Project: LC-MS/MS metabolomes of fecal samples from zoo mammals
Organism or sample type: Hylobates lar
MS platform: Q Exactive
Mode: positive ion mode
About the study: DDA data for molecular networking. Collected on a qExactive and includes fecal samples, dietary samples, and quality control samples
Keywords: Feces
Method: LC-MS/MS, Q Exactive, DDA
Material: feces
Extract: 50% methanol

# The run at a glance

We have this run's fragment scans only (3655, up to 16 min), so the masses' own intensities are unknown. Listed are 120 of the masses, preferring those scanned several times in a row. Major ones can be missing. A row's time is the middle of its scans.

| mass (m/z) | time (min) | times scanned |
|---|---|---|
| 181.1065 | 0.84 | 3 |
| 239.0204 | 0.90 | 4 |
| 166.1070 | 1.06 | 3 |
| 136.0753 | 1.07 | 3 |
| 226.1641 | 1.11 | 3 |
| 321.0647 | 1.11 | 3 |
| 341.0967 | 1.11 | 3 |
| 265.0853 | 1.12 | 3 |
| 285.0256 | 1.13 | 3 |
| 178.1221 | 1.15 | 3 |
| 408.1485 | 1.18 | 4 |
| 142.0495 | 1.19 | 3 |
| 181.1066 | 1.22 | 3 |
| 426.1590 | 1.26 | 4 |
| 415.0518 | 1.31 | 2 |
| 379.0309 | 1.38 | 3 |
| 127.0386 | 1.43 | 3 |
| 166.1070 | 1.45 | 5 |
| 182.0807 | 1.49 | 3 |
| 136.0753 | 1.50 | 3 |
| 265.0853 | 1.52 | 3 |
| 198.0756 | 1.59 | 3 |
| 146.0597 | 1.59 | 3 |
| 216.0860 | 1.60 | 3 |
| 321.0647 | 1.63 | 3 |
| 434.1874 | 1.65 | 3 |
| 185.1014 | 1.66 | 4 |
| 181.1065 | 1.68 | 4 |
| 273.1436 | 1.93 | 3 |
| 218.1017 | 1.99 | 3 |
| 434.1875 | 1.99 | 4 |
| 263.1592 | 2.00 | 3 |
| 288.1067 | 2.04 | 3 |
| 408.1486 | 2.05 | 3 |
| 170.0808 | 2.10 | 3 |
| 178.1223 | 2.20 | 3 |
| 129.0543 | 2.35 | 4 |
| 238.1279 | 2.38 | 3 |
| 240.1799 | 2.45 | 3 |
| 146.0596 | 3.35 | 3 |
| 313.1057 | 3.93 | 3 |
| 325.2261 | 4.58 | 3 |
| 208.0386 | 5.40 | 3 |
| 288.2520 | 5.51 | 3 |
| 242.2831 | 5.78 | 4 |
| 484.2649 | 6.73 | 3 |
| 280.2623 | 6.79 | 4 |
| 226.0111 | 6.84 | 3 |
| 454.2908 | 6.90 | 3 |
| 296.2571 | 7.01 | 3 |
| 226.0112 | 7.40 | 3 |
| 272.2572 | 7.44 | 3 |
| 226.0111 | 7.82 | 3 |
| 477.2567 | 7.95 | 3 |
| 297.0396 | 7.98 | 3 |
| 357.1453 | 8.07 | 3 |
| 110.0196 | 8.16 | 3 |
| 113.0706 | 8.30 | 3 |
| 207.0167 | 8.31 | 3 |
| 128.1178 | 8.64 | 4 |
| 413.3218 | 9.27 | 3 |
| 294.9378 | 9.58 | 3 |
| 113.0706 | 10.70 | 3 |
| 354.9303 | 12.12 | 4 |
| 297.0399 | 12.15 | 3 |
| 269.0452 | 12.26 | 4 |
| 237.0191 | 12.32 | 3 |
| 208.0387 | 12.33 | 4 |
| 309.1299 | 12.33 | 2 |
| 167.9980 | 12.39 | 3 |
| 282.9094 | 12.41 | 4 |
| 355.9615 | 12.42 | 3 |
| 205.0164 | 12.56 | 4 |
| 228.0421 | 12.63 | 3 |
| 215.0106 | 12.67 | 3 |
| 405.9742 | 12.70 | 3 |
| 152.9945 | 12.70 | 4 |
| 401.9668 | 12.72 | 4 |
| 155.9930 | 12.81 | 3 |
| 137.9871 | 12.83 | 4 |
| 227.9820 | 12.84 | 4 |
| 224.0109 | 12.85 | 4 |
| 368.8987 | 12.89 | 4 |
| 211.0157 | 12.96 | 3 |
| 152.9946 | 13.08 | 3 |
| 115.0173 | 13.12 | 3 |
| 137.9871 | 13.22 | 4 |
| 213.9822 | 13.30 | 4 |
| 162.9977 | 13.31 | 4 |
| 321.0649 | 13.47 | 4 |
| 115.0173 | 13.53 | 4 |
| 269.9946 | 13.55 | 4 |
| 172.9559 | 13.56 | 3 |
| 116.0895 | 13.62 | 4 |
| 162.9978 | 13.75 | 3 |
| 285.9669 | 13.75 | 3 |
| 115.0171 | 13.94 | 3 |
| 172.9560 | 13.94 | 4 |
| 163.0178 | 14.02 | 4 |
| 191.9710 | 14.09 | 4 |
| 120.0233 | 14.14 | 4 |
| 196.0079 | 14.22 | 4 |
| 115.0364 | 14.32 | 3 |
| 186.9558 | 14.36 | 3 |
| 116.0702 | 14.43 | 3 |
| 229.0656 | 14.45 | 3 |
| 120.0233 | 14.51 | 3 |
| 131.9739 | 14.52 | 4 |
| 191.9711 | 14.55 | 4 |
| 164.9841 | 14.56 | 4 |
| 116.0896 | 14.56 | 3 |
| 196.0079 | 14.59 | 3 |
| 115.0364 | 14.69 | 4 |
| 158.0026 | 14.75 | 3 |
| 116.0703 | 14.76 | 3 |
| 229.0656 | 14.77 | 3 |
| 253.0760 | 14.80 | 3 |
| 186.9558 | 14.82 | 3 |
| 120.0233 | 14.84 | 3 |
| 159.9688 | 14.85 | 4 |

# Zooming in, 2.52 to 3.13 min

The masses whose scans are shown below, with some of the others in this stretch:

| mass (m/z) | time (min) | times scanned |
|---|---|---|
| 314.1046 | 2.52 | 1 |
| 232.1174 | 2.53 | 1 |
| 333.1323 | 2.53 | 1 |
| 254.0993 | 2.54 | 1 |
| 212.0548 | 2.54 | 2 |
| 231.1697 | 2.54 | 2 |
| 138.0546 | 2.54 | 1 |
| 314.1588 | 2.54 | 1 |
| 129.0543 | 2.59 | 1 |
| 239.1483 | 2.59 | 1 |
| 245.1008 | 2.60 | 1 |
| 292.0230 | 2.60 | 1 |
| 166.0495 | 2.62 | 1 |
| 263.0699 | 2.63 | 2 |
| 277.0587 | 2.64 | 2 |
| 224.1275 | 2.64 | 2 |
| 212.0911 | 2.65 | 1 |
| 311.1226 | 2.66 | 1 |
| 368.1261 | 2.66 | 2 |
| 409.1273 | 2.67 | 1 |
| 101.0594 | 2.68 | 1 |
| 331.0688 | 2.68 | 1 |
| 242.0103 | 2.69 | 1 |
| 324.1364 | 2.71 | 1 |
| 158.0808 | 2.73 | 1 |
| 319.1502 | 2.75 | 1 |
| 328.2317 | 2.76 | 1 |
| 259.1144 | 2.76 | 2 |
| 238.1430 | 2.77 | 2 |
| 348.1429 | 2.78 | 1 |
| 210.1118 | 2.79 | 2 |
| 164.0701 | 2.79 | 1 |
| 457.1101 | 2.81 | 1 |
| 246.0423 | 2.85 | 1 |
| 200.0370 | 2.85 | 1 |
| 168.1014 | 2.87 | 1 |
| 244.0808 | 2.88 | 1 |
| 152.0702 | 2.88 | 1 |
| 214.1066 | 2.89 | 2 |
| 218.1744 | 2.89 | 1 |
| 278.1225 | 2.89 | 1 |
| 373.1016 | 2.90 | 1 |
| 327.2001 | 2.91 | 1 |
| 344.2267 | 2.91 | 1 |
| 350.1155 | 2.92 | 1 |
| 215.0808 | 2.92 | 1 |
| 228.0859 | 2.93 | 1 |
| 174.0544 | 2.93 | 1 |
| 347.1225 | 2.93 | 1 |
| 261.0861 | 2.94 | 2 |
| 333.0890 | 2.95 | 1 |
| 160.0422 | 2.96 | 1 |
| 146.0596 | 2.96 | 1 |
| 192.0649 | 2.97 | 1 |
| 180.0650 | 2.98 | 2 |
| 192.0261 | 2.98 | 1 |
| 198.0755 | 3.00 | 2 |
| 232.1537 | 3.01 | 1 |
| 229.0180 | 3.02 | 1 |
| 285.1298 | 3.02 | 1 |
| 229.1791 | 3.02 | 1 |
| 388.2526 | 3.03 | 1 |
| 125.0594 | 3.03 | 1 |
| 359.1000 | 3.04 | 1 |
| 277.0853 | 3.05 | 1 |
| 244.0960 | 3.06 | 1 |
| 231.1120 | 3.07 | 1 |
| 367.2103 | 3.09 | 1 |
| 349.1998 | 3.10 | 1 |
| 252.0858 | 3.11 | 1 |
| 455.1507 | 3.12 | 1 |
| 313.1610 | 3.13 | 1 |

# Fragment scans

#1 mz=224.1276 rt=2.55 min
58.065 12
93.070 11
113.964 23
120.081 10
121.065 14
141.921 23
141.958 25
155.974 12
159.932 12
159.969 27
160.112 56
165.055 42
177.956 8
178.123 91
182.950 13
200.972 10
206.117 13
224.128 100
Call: The ion is C12H18NO3+. Estimated probability 1.00. Likely class: Carboxylic acids and derivatives.
Peak formulas, by exact mass:
58.065 C3H8N+
93.070 C7H9+
120.081 C8H10N+
121.065 C8H9O+
160.112 C11H14N+
165.055 C9H9O3+
178.123 C11H16NO+
206.117 C12H16NO2+
224.128 precursor

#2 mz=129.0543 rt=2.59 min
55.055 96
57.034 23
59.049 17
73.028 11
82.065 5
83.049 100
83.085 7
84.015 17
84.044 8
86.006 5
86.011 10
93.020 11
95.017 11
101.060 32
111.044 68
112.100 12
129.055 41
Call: The ion is C6H9O3+. Estimated probability 0.99.
Peak formulas, by exact mass:
55.055 C4H7+
57.034 C3H5O+
59.049 C3H7O+
73.028 C3H5O2+
83.049 C5H7O+
101.060 C5H9O2+
111.044 C6H7O2+
129.055 precursor

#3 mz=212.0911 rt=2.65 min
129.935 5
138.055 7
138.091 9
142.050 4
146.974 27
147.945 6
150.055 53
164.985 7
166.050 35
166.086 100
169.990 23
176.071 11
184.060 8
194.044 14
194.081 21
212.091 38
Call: Tentative composition C10H14NO4+. Estimated probability 0.59.
Peak formulas, by exact mass:
138.055 C7H8NO2+
138.091 C8H12NO+
142.050 C6H8NO3+
150.055 C8H8NO2+
166.050 C8H8NO3+
166.086 C9H12NO2+
176.071 C10H10NO2+
184.060 C8H10NO4+
194.081 C10H12NO3+
212.091 precursor

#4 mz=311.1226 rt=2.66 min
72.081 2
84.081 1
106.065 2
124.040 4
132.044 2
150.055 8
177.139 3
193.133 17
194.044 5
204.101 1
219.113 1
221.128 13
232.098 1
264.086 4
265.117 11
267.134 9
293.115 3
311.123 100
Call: Ion C14H19N2O6+, likely [M+H]+ of C14H18N2O6; structure open. Estimated probability 0.95. Likely class: Carboxylic acids and derivatives.
Ranked candidates for C14H18N2O6 [M+H]+:
CC(C)C(NC=CC1=CC(C(=O)O)=NC(C(=O)O)C1)C(=O)O (in silico) (0.17)
something else (0.83)
Peak formulas, by exact mass:
72.081 C4H10N+
84.081 C5H10N+
106.065 C7H8N+
124.040 C6H6NO2+
132.044 C8H6NO+
150.055 C8H8NO2+
177.139 C11H17N2+
193.133 C11H17N2O+
194.044 C9H8NO4+
204.101 C12H14NO2+
219.113 C12H15N2O2+
221.128 C12H17N2O2+
232.098 C13H14NO3+
264.086 C13H14NO5+
265.117 C13H17N2O4+
267.134 C13H19N2O4+
311.123 precursor

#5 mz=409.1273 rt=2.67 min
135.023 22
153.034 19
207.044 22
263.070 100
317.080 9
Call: Neutral losses: C6H10O4 to 263.070. Tentative formulas, best first: C23H21O7+, score 0.67; C24H17N4O3+, score 0.11. If C23H21O7+: assigned product ions: 317.080 C20H13O4+, 263.070 C17H11O3+. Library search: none.

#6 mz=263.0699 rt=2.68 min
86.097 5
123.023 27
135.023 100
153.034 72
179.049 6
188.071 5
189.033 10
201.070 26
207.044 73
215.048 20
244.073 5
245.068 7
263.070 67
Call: Reads as calcium adduct ion (CaC11H15N2O3+). Estimated probability 0.59.

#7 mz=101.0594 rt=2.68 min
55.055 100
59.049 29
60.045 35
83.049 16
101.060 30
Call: Tentatively 5-valerolactone, O=C1CCCCO1 (C5H8O2, [M+H]+). Estimated probability 0.63. Likely class: Lactones.
Ranked candidates for C5H8O2 [M+H]+:
5-valerolactone, O=C1CCCCO1 (0.63)
Gamma-Valerolactone, CC1CCC(=O)O1 (0.05)
something else (0.32)
Peak formulas, by exact mass:
55.055 C4H7+
59.049 C3H7O+
83.049 C5H7O+
101.060 precursor

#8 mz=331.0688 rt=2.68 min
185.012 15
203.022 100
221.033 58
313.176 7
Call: Neutral losses: C6H10O4 to 185.012. Tentative formulas, best first: C11H15N4O6S+, score 0.08. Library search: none.

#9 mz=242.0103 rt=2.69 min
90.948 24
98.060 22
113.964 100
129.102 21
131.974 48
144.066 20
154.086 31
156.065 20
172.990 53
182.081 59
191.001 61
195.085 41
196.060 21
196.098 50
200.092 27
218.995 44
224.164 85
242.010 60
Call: Reads as iron adduct ion (FeC8H12NO4+). A better scan would help confirm this. Estimated probability 0.75.

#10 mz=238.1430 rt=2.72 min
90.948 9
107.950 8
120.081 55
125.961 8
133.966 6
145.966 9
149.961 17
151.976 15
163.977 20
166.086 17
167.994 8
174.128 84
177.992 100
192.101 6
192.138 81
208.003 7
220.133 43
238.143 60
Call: Ion C13H20NO3+, likely [M+H]+ of C13H19NO3; structure open. Estimated probability 1.00. Likely class: Carboxylic acids and derivatives.
Ranked candidates for C13H19NO3 [M+H]+:
CC(O)C(C)NC(Cc1ccccc1)C(=O)O (in silico) (0.21)
something else (0.79)
Peak formulas, by exact mass:
120.081 C8H10N+
166.086 C9H12NO2+
174.128 C12H16N+
192.101 C11H14NO2+
192.138 C12H18NO+
220.133 C13H18NO2+
238.143 precursor

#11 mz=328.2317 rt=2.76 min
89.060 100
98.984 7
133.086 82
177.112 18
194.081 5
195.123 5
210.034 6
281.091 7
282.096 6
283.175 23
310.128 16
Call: Ion C14H34NO7+, likely [M+NH4]+ of C14H30O7; structure open. Estimated probability 0.92. Likely class: Organooxygen compounds.
Ranked candidates for C14H30O7 [M+NH4]+:
CCOCCOCCOCCOCCOCCOCCO (0.48)
CCC(O)COCCOCCOCCOCCOCCO (0.03)
something else (0.49)
Peak formulas, by exact mass:
89.060 C4H9O2+
133.086 C6H13O3+
177.112 C8H17O4+
195.123 C8H19O5+
283.175 C12H27O7+

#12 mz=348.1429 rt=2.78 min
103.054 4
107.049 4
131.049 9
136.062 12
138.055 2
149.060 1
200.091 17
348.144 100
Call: By mass alone: 138.055 C7H8NO2+, 136.062 C5H6N5+, 107.049 C7H7O+, 103.054 C8H7+. No confident formula. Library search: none.

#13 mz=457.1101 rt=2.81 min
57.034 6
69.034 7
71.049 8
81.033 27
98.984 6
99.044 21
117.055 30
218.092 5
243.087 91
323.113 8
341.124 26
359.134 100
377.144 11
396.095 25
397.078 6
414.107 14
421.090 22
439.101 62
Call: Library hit: flavin mononucleotide; C17H21N4O9P; [M+H]+; OP(=O)(O)OCC(O)C(O)C(O)Cn1c2nc(=O)[nH]c(=O)c-2nc2cc(C)c(C)cc21.
Peak formulas, by exact mass:
57.034 C3H5O+
69.034 C4H5O+
71.049 C4H7O+
81.033 C5H5O+
98.984 H4O4P+
99.044 C5H7O2+
117.055 C5H9O3+
218.092 C11H12N3O2+
243.087 C12H11N4O2+ (piece *n1c2nc(=O)[nH]c(=O)c-2nc2cc(C)c(C)cc21)
359.134 C17H19N4O5+
396.095 C16H19N3O7P+
414.107 C16H21N3O8P+
421.090 C17H18N4O7P+
439.101 C17H20N4O8P+

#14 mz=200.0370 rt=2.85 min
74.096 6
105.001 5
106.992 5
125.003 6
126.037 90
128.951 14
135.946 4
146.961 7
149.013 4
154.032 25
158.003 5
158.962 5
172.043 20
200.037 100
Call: Tentative composition C8H10NO3S+. Estimated probability 0.85.
Peak formulas, by exact mass:
105.001 C3H5O2S+
126.037 C6H8NS+
154.032 C7H8NOS+
172.043 C7H10NO2S+
200.037 precursor

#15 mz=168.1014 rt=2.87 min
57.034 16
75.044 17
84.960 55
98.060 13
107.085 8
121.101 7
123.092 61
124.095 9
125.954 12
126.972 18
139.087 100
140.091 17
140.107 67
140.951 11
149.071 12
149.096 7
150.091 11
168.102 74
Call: Tentative composition C9H14NO2+.

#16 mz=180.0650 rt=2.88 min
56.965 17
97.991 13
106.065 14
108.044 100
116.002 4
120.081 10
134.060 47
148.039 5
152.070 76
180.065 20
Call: The ion is C9H10NO3+. Estimated probability 1.00.
Peak formulas, by exact mass:
106.065 C7H8N+
108.044 C6H6NO+
134.060 C8H8NO+
148.039 C8H6NO2+
152.070 C8H10NO2+
180.065 precursor

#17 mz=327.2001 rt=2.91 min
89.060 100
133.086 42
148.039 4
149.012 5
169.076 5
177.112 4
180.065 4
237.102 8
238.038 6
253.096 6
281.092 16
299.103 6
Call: heptaethylene glycol, OCCOCCOCCOCCOCCOCCOCCO; C14H30O8, [M+H]+. No standard was run. Estimated probability 0.92. Likely class: Organooxygen compounds. A better scan would help confirm this.
Ranked candidates for C14H30O8 [M+H]+:
heptaethylene glycol, OCCOCCOCCOCCOCCOCCOCCO (0.92)
something else (0.08)
Peak formulas, by exact mass:
89.060 C4H9O2+ (piece *CCOCCO)
133.086 C6H13O3+ (piece *CCOCCOCCO)
177.112 C8H17O4+ (piece *CCOCCOCCOCCO)

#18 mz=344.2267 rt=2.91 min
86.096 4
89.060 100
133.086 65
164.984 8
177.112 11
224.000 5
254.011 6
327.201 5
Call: Appears at about the same time as scan 17, and the two masses fit one molecule, C14H30O8, as [M+H]+ there and [M+NH4]+ here. heptaethylene glycol, OCCOCCOCCOCCOCCOCCOCCO; C14H30O8, [M+NH4]+. No standard was run. Estimated probability 0.93. Likely class: Organooxygen compounds.
Ranked candidates for C14H30O8 [M+NH4]+:
heptaethylene glycol, OCCOCCOCCOCCOCCOCCOCCO (0.93)
something else (0.07)
Peak formulas, by exact mass:
89.060 C4H9O2+ (piece *CCOCCO)
133.086 C6H13O3+ (piece *CCOCCOCCO)
177.112 C8H17O4+ (piece *CCOCCOCCOCCO)
327.201 C14H31O8+

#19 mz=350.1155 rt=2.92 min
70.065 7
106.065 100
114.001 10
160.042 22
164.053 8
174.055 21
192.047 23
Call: Ampicillin, C16H19N3O4S, [M+H]+, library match (level 2). SMILES CC1(C)SC2C(NC(=O)C(N)c3ccccc3)C(=O)N2C1C(=O)O. Compound class: Organoheterocyclic compounds / Lactams.
Peak formulas, by exact mass:
70.065 C4H8N+
106.065 C7H8N+ (piece *C(N)c1ccccc1)
114.001 C4H4NOS+
160.042 C6H10NO2S+
164.053 C9H10NS+
174.055 C10H8NO2+
192.047 C10H10NOS+

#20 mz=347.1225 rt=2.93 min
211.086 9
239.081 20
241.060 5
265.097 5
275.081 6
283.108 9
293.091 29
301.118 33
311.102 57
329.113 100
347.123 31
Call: Ion C17H19N2O6+, likely [M+H]+ of C17H18N2O6; structure open. Estimated probability 0.99. Likely class: Harmala alkaloids.
Ranked candidates for C17H18N2O6 [M+H]+:
O=C(O)c1cc2c([nH]c3ccccc32)c(C(O)CC(O)C(O)CO)n1 (in silico) (0.13)
O=C(O)C(O)CC(O)C(O)C(O)c1nccc2c1[nH]c1ccccc12 (in silico) (0.04)
something else (0.83)
Peak formulas, by exact mass:
211.086 C13H11N2O+
239.081 C14H11N2O2+
241.060 C13H9N2O3+
265.097 C16H13N2O2+
275.081 C17H11N2O2+
283.108 C16H15N2O3+
293.091 C17H13N2O3+
301.118 C16H17N2O4+
311.102 C17H15N2O4+
329.113 C17H17N2O5+
347.123 precursor

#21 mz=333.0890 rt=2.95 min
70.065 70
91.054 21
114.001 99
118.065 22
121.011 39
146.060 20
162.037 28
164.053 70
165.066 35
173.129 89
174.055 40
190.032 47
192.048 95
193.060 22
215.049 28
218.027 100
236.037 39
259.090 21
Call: Ion C16H17N2O4S+, likely [M+H]+ of C16H16N2O4S; structure open. Estimated probability 0.76.
Ranked candidates for C16H18N2O5S [M+H-H2O]+:
CC1(C)SC2C(NC(=O)C(O)c3ccccc3)C(=O)N2C1C(=O)O (0.11)
something else (0.89)
Peak formulas, by exact mass:
70.065 C4H8N+
91.054 C7H7+
114.001 C4H4NOS+
118.065 C8H8N+
121.011 C7H5S+
146.060 C9H8NO+
162.037 C9H8NS+
164.053 C9H10NS+
165.066 C8H9N2O2+
174.055 C10H8NO2+
190.032 C10H8NOS+
192.048 C10H10NOS+
193.060 C9H9N2O3+
215.049 C8H11N2O3S+
218.027 C11H8NO2S+
236.037 C11H10NO3S+
259.090 C14H15N2OS+

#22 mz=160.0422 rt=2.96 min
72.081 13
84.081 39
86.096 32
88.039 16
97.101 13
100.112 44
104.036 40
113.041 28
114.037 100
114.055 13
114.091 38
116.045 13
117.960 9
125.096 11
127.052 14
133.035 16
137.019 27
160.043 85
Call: Tentative composition C6H10NO2S+.

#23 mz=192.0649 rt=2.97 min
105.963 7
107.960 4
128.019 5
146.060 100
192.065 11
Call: Ion C10H10NO3+, likely [M+H]+ of C10H9NO3; structure open. Estimated probability 0.96.
Ranked candidates for C10H9NO3 [M+H]+:
5-hydroxyindole-3-acetic acid, O=C(O)Cc1c[nH]c2ccc(O)cc12 (0.21)
(2-oxo-2,3-dihydro-1H-indol-3-yl)acetic acid, O=C(O)CC1C(O)=Nc2ccccc21 (0.09)
something else (0.70)
Peak formulas, by exact mass:
146.060 C9H8NO+
192.065 precursor

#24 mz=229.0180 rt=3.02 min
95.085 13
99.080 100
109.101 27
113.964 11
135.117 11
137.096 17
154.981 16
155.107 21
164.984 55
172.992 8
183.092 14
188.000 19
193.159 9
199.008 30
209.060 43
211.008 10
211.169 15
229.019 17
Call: Reads as iron adduct ion (FeC5H17O4S+). A better scan would help confirm this. Estimated probability 0.87.

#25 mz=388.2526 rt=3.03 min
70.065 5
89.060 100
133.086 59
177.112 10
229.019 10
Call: Octaethylene glycol, OCCOCCOCCOCCOCCOCCOCCOCCO; C16H34O9, [M+NH4]+. No standard was run. Estimated probability 0.90. Likely class: Organooxygen compounds.
Ranked candidates for C16H34O9 [M+NH4]+:
Octaethylene glycol, OCCOCCOCCOCCOCCOCCOCCOCCO (0.90)
something else (0.10)
Peak formulas, by exact mass:
89.060 C4H9O2+ (piece *CCOCCO)
133.086 C6H13O3+ (piece *CCOCCOCCO)
177.112 C8H17O4+ (piece *CCOCCOCCOCCO)

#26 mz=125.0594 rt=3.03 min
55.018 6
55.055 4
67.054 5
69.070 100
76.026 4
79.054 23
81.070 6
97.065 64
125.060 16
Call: The ion is C7H9O2+. Estimated probability 1.00.
Peak formulas, by exact mass:
55.018 C3H3O+
55.055 C4H7+
67.054 C5H7+
69.070 C5H9+
79.054 C6H7+
81.070 C6H9+
97.065 C6H9O+
125.060 precursor

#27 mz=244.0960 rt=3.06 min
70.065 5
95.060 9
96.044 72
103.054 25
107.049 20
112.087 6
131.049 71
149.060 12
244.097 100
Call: The ion is C14H14NO3+. Estimated probability 0.94. Likely class: Phenylpropanoic acids.
Peak formulas, by exact mass:
70.065 C4H8N+
96.044 C5H6NO+
103.054 C8H7+
107.049 C7H7O+
131.049 C9H7O+
149.060 C9H9O2+
244.097 precursor

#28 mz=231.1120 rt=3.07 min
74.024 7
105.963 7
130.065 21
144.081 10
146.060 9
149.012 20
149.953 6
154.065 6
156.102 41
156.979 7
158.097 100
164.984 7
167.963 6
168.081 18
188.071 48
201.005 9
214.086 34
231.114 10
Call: Tentative: Tetrahydroharman-3-carboxylic acid (C13H14N2O2, [M+H]+), CC1NC(C(=O)O)Cc2c1[nH]c1ccccc21, or a close isomer. Compound class: Alkaloids and derivatives > Harmala alkaloids.
Peak formulas, by exact mass:
74.024 C2H4NO2+
130.065 C9H8N+
144.081 C10H10N+
146.060 C9H8NO+
154.065 C11H8N+
158.097 C11H12N+
168.081 C12H10N+
188.071 C11H10NO2+
214.086 C13H12NO2+
231.114 precursor

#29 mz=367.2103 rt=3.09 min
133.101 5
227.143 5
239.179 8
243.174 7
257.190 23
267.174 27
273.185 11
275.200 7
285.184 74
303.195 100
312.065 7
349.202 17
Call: The ion is C20H31O6+. Estimated probability 1.00.
Peak formulas, by exact mass:
133.101 C10H13+
239.179 C18H23+
243.174 C17H23O+
257.190 C18H25O+
267.174 C19H23O+
273.185 C18H25O2+
275.200 C18H27O2+
285.184 C19H25O2+
303.195 C19H27O3+
349.202 C20H29O5+

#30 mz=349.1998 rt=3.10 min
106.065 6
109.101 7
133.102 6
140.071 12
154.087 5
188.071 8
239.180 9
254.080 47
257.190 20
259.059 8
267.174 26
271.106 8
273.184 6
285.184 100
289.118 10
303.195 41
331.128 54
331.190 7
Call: The ion is C20H29O5+. Estimated probability 0.99.
Peak formulas, by exact mass:
109.101 C8H13+
133.102 C10H13+
239.180 C18H23+
257.190 C18H25O+
267.174 C19H23O+
273.184 C18H25O2+
285.184 C19H25O2+
303.195 C19H27O3+
331.190 C20H27O4+

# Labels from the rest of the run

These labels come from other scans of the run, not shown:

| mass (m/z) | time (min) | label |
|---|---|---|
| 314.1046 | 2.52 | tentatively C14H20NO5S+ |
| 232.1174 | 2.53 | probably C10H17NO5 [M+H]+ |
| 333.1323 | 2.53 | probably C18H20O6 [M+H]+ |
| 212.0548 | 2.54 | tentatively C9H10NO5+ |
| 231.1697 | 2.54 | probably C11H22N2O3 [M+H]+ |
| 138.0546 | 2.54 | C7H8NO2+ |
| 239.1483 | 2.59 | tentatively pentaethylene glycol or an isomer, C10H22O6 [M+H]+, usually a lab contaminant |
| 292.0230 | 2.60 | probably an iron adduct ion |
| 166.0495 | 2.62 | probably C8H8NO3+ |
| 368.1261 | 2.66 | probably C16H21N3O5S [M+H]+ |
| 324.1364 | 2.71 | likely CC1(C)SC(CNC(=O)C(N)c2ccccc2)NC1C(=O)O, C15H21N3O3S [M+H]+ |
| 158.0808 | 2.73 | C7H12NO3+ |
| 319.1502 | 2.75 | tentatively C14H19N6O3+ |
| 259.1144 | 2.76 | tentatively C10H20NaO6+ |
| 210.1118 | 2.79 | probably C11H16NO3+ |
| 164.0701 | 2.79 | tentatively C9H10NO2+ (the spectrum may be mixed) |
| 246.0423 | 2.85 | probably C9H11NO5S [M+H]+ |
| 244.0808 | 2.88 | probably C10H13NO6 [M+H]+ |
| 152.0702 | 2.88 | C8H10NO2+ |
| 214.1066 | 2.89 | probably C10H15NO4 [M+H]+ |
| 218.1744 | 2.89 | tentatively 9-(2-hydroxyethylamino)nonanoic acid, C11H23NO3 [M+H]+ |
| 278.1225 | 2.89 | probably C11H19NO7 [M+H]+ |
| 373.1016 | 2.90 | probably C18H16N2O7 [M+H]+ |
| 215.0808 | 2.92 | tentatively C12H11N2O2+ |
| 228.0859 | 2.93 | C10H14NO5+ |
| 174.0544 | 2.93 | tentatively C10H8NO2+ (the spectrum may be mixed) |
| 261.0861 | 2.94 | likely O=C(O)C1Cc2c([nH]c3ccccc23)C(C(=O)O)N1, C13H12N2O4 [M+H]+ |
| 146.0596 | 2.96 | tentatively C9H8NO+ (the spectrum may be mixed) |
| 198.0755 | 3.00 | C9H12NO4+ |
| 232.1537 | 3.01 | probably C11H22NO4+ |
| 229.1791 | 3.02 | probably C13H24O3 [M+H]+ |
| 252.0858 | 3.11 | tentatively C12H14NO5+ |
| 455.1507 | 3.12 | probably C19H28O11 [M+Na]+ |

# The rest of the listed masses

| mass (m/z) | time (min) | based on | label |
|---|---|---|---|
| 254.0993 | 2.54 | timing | probably [M+Na]+ of the molecule that gives 232.1174 (C10H17NO5) |
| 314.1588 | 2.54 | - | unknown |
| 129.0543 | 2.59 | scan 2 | C6H9O3+ |
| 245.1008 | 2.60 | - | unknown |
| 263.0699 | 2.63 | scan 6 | probably a calcium adduct ion |
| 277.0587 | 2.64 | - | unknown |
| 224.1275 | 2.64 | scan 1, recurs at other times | C12H18NO3+ (perhaps background, or a peak's tail) |
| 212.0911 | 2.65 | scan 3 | tentatively C10H14NO4+ |
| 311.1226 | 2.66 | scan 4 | probably C14H18N2O6 [M+H]+ |
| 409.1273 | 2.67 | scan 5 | unknown |
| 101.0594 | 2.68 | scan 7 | tentatively 5-valerolactone, C5H8O2 [M+H]+ |
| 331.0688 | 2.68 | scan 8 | unknown |
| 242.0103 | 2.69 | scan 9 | probably an iron adduct ion |
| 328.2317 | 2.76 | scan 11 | probably C14H30O7 [M+NH4]+ |
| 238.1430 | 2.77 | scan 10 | probably C13H19NO3 [M+H]+ |
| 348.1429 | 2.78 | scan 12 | unknown |
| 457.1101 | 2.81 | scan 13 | putatively flavin mononucleotide, C17H21N4O9P [M+H]+ |
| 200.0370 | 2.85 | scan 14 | tentatively C8H10NO3S+ |
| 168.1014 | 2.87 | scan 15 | tentatively C9H14NO2+ |
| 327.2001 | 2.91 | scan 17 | likely heptaethylene glycol, C14H30O8 [M+H]+, usually a lab contaminant |
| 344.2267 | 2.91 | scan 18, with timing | probably [M+NH4]+ of the molecule that gives 327.2001 (likely heptaethylene glycol), usually a lab contaminant |
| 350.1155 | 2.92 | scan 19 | putatively Ampicillin, C16H19N3O4S [M+H]+ |
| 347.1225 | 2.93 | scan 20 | probably C17H18N2O6 [M+H]+ |
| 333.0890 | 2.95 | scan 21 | probably C16H16N2O4S [M+H]+ |
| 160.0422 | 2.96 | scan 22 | tentatively C6H10NO2S+ |
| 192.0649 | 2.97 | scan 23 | probably C10H9NO3 [M+H]+ |
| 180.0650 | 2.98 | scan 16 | C9H10NO3+ |
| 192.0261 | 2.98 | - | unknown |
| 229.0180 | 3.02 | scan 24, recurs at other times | probably an iron adduct ion (perhaps background, or a peak's tail) |
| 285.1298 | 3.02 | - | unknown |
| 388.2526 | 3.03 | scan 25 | Octaethylene glycol, C16H34O9 [M+NH4]+, usually a lab contaminant |
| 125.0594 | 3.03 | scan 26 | C7H9O2+ |
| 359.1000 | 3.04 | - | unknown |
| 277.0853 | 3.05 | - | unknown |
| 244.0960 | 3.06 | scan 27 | C14H14NO3+ |
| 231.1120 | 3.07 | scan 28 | tentatively Tetrahydroharman-3-carboxylic acid or an isomer, C13H14N2O2 [M+H]+ |
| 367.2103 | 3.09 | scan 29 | C20H31O6+ |
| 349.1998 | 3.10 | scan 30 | C20H29O5+ |
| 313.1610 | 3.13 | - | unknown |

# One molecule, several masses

- At 2.53 min, 2 masses probably come from one molecule, C10H17NO5: 232.1174 [M+H]+ and 254.0993 [M+Na]+.
- At 2.91 min, 2 masses probably come from one molecule, likely heptaethylene glycol (C14H30O8), usually a lab contaminant: 327.2001 [M+H]+ and 344.2267 [M+NH4]+.